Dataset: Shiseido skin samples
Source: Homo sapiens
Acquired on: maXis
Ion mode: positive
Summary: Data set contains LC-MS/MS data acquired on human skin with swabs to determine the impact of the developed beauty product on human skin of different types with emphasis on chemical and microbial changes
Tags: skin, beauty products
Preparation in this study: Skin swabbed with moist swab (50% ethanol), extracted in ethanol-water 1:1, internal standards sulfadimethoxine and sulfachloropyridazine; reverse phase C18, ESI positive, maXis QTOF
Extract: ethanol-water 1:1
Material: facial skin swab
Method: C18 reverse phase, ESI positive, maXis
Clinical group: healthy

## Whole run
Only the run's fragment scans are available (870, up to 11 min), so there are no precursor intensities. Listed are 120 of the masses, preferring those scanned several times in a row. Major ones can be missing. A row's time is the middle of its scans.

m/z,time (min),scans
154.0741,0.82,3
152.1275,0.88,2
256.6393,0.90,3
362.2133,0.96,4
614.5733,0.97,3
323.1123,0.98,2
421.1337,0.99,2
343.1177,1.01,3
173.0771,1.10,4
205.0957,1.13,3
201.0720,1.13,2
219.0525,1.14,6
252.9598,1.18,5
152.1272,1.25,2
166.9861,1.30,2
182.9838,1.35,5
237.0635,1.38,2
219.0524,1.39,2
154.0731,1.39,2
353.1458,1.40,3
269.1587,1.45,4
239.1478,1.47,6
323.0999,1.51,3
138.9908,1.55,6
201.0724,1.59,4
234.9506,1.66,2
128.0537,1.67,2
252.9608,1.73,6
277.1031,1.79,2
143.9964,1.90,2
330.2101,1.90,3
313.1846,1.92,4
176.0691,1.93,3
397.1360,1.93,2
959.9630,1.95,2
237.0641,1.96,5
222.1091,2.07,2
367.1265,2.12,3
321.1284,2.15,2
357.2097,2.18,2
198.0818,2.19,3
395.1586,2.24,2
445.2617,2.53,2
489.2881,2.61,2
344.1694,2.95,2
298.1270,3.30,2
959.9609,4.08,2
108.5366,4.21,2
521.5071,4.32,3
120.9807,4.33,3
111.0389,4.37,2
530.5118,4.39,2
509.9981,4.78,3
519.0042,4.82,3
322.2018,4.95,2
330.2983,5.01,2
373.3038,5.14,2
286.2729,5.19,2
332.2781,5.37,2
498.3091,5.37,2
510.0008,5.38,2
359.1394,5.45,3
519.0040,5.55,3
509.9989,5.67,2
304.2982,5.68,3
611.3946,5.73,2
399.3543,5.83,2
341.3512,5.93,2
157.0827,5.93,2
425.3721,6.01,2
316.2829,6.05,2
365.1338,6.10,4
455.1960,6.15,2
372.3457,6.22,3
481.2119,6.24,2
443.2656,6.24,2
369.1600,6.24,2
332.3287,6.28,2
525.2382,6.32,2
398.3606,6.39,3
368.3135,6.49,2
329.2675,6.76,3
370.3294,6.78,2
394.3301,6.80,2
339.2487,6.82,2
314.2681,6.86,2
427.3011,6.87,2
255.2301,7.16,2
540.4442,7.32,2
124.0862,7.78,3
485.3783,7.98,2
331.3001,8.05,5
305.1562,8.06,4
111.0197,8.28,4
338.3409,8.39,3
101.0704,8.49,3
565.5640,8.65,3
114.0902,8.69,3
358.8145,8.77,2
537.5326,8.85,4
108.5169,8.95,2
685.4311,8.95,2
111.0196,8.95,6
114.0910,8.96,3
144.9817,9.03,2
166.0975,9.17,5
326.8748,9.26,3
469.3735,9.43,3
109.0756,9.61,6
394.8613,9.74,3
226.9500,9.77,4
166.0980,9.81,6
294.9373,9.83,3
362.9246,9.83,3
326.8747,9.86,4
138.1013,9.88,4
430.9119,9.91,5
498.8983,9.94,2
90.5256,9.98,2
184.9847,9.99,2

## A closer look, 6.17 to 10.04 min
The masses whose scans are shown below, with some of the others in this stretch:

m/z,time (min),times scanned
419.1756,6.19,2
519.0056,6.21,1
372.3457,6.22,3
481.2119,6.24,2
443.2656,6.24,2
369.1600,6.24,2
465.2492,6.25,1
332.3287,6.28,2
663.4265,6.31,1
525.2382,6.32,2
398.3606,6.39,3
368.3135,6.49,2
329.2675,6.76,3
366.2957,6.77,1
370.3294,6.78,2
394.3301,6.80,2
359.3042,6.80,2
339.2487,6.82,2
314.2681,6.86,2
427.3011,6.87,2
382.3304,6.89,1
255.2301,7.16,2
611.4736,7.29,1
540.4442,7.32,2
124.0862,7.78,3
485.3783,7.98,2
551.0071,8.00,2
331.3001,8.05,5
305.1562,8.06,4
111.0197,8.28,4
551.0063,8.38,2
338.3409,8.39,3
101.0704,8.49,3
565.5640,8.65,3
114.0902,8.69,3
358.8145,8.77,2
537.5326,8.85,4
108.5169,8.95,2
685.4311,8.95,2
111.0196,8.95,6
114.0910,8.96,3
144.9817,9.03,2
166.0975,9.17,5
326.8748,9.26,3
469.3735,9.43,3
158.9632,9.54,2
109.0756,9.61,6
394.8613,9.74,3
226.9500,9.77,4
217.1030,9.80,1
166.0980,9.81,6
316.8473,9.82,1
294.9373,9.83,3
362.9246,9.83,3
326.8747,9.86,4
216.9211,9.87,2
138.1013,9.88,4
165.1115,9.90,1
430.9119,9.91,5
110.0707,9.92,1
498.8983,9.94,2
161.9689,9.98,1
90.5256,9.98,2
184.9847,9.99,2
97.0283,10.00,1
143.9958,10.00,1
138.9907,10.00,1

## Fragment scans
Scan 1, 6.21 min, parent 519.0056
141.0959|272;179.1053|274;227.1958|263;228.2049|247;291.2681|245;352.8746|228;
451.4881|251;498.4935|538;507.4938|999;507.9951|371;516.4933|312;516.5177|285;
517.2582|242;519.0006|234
No confident formula. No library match.

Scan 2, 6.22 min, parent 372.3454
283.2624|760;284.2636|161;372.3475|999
Best ion formula, uncertain: C22H46NO3+. A better scan would help confirm this. Estimated probability 0.79.
Fragment ions:
m/z 283.2624 C18H35O2+ (C4H11NO lost)
m/z 372.3475 C22H46NO3+ (precursor)

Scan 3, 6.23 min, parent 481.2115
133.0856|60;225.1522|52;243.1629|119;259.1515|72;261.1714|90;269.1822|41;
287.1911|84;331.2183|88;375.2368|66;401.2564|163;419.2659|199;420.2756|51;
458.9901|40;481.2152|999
Mass differences fit SO3 to 401.2564. Formula candidates: C21H39O8P2+ 0.09. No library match.

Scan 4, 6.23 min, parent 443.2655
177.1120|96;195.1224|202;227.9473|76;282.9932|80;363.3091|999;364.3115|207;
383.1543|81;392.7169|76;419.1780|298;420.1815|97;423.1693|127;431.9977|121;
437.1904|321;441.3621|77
Ion C20H43O8S+, likely [M+H]+ of C20H42O8S; structure open. A better scan would help confirm this. Estimated probability 0.71.
Fragment ions:
m/z 177.1120 C8H17O4+
m/z 363.3091 C20H43O5+ (SO3 lost)
Possible structures for C20H42O8S [M+H]+ (probability):
CCCCCCCCCCCCOCCOCCOCCOCCOS(=O)(=O)O: 36%
not listed: 64%

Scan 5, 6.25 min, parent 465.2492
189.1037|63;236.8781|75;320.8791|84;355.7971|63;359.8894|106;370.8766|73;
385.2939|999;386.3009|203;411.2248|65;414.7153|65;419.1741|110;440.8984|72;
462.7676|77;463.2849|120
Comes out with scan 4, and the two masses fit one molecule, C20H42O8S, as [M+H]+ there and [M+Na]+ here. Tentatively CCCCCCCCCCCCOCCOCCOCCOCCOS(=O)(=O)O or a related isomer (C20H42O8S, [M+Na]+). A better scan would help confirm this. Estimated probability 0.57.
Fragment ions:
m/z 385.2939 C20H42NaO5+ (SO3 lost)

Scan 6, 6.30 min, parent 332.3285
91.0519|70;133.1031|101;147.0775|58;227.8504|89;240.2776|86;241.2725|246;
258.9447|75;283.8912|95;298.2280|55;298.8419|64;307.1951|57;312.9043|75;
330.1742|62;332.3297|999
Best ion formula, uncertain: C23H42N+. A better scan would help confirm this.

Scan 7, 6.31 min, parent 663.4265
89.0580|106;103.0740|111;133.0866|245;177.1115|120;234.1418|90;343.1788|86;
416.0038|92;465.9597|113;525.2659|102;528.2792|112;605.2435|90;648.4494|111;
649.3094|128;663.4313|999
The ion is C32H64NaO12+. Another ion of the same compound would help confirm this.

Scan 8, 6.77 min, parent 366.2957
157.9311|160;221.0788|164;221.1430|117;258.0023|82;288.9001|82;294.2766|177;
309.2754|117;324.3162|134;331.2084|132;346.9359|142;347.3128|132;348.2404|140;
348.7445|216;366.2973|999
Best ion formula, uncertain: C20H41NNaO3+. Another ion of the same compound would help confirm this.

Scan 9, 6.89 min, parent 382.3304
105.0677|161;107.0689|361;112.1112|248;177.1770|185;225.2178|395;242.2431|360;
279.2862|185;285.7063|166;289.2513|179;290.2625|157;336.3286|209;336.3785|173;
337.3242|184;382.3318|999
By mass alone: 112.1112 C7H14N+, 107.0689 C4H11O3+. No confident formula. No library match.

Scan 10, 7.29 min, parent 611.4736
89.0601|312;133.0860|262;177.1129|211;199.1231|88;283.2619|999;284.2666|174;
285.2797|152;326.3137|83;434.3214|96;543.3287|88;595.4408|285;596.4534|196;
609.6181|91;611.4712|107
Best ion formula, uncertain: C32H67O10+. Estimated probability 0.56.
Fragment ions:
m/z 89.0601 C4H9O2+
m/z 133.0860 C6H13O3+
m/z 177.1129 C8H17O4+
m/z 283.2619 C18H35O2+
m/z 285.2797 C18H37O2+
m/z 595.4408 C31H63O10+ (CH4 lost)
m/z 611.4712 C32H67O10+ (precursor)
Possible structures for C32H66O10 [M+H]+ (probability):
CCCCCCCCCCCCCCOCCOCCOCCOCCOCCOCCOCCOCCOCCO: 32%
not listed: 68%

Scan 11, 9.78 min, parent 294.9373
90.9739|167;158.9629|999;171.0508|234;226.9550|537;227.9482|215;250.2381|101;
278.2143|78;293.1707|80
Likely salt cluster ion. Estimated probability 0.96.

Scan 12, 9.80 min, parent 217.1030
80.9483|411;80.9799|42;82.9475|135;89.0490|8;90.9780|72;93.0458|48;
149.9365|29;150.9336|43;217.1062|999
Likely inorganic or metal-containing ion. Estimated probability 0.80.

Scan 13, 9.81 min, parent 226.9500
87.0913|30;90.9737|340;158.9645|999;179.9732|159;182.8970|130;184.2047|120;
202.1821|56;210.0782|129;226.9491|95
Likely salt cluster ion. A better scan would help confirm this. Estimated probability 0.95.

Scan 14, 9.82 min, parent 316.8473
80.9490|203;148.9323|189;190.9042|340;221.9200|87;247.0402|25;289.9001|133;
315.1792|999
Likely inorganic or metal-containing ion. Estimated probability 0.80.

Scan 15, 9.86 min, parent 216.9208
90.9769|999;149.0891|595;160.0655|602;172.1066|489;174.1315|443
Probably not a sample metabolite as such: salt cluster ion, C2H2O4ClNa4+. A better scan would help confirm this. Estimated probability 0.94.

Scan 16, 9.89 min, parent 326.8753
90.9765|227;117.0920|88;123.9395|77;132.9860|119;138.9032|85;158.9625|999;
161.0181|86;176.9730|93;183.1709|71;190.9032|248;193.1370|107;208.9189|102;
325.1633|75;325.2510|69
Likely inorganic or metal-containing ion. A better scan would help confirm this. Estimated probability 0.63.

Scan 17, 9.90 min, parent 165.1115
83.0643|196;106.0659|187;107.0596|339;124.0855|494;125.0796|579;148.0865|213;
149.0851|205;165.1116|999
The ion is C8H13N4+. Estimated probability 1.00.
Fragment ions:
m/z 106.0659 C7H8N+ (CH5N3 lost)
m/z 107.0596 C6H7N2+ (C2H6N2 lost)
m/z 124.0855 C6H10N3+ (C2H3N lost)
m/z 148.0865 C8H10N3+ (NH3 lost)

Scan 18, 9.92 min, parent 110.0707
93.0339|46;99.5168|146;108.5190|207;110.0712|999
Best ion formula, uncertain: C5H8N3+. A better scan would help confirm this.

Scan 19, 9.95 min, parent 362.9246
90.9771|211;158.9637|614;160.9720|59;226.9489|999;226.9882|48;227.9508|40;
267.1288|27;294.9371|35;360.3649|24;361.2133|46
Likely salt cluster ion. Estimated probability 0.80.

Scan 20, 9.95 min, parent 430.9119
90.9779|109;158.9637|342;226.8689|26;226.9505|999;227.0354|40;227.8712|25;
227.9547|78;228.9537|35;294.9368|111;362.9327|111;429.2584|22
Likely salt cluster ion. Estimated probability 0.80.

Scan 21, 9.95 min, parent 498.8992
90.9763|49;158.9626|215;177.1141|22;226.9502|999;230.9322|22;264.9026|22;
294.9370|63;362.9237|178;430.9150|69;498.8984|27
Likely salt cluster ion. Estimated probability 0.80.

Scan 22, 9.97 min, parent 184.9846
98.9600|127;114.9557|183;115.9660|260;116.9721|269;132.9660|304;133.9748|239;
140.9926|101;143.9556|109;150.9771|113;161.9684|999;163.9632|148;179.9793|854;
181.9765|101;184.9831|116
Likely inorganic or metal-containing ion. Estimated probability 0.80.

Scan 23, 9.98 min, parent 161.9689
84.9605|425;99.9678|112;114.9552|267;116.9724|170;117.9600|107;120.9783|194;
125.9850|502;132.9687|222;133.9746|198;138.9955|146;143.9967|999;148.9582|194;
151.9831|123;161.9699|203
Likely inorganic or metal-containing ion. Estimated probability 0.80.

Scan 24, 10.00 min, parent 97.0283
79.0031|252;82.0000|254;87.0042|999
Best ion formula, uncertain: C5H5O2+. Some main peaks are unassigned, so the spectrum may be mixed.

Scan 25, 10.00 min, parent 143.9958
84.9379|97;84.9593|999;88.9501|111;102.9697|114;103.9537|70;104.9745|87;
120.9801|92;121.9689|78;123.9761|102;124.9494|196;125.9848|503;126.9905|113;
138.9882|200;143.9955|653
Likely inorganic or metal-containing ion. Estimated probability 0.80.

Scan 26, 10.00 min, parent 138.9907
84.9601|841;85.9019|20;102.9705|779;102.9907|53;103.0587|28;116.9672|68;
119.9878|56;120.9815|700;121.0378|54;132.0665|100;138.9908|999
Probably not a sample metabolite as such: calcium adduct ion, CaCH7O5+. Estimated probability 0.79.

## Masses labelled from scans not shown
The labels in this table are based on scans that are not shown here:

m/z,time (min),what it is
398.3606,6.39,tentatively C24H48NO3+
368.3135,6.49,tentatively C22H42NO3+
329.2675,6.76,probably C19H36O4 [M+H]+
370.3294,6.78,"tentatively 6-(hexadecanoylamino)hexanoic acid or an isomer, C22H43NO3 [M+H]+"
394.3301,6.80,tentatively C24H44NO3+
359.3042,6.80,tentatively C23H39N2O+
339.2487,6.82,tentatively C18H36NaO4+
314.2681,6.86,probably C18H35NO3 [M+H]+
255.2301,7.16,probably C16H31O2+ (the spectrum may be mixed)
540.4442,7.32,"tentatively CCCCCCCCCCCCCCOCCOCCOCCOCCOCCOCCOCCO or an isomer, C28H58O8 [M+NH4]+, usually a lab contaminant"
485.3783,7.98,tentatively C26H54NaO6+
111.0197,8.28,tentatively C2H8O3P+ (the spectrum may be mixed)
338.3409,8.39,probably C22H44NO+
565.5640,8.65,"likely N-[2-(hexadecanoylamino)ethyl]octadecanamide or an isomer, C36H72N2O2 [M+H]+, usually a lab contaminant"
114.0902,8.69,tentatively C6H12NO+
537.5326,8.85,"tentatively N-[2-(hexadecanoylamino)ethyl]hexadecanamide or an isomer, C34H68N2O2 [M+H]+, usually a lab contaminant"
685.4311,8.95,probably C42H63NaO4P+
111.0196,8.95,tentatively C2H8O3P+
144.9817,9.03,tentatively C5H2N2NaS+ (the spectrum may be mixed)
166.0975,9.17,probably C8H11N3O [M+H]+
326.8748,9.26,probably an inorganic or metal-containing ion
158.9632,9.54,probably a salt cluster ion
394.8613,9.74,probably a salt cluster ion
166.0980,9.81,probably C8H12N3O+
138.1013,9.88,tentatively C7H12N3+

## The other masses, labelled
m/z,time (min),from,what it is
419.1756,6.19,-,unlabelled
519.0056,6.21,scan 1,unlabelled
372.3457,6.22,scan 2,tentatively C22H46NO3+
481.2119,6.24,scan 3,unlabelled
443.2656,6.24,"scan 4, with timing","probably [M+H]+ of the molecule that gives 465.2492 (tentatively CCCCCCCCCCCCOCCOCCOCCOCCOS(=O)(=O)O or an isomer), usually a lab contaminant"
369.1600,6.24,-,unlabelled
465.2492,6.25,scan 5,"tentatively CCCCCCCCCCCCOCCOCCOCCOCCOS(=O)(=O)O or an isomer, C20H42O8S [M+Na]+, usually a lab contaminant"
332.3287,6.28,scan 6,tentatively C23H42N+
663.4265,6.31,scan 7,probably C32H64NaO12+
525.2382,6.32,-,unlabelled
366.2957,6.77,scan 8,tentatively C20H41NNaO3+
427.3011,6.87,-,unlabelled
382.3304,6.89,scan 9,unlabelled
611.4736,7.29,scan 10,tentatively C32H67O10+
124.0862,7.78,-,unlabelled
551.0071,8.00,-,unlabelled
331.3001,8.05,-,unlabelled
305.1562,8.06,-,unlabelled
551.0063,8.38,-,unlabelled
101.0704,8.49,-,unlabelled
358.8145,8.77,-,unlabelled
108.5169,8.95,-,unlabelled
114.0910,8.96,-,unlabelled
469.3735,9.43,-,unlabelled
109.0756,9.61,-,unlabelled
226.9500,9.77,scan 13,probably a salt cluster ion
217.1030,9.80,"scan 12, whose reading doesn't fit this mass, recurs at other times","unlabelled (perhaps background, or a peak's tail)"
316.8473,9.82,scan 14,probably an inorganic or metal-containing ion
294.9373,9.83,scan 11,probably a salt cluster ion
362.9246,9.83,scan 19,probably a salt cluster ion
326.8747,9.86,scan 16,probably an inorganic or metal-containing ion
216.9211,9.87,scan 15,probably a salt cluster ion
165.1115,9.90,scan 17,C8H13N4+
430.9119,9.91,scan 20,probably a salt cluster ion
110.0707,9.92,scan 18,tentatively C5H8N3+
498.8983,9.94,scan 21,probably a salt cluster ion
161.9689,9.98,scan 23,probably an inorganic or metal-containing ion
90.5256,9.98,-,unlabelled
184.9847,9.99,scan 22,probably an inorganic or metal-containing ion
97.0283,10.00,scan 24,tentatively C5H5O2+ (the spectrum may be mixed)
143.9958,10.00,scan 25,probably an inorganic or metal-containing ion
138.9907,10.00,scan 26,probably a calcium adduct ion

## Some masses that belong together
- At 6.25 min, 2 masses probably come from one molecule, tentatively CCCCCCCCCCCCOCCOCCOCCOCCOS(=O)(=O)O or an isomer (C20H42O8S), usually a lab contaminant: 465.2492 [M+Na]+ and 443.2656 [M+H]+.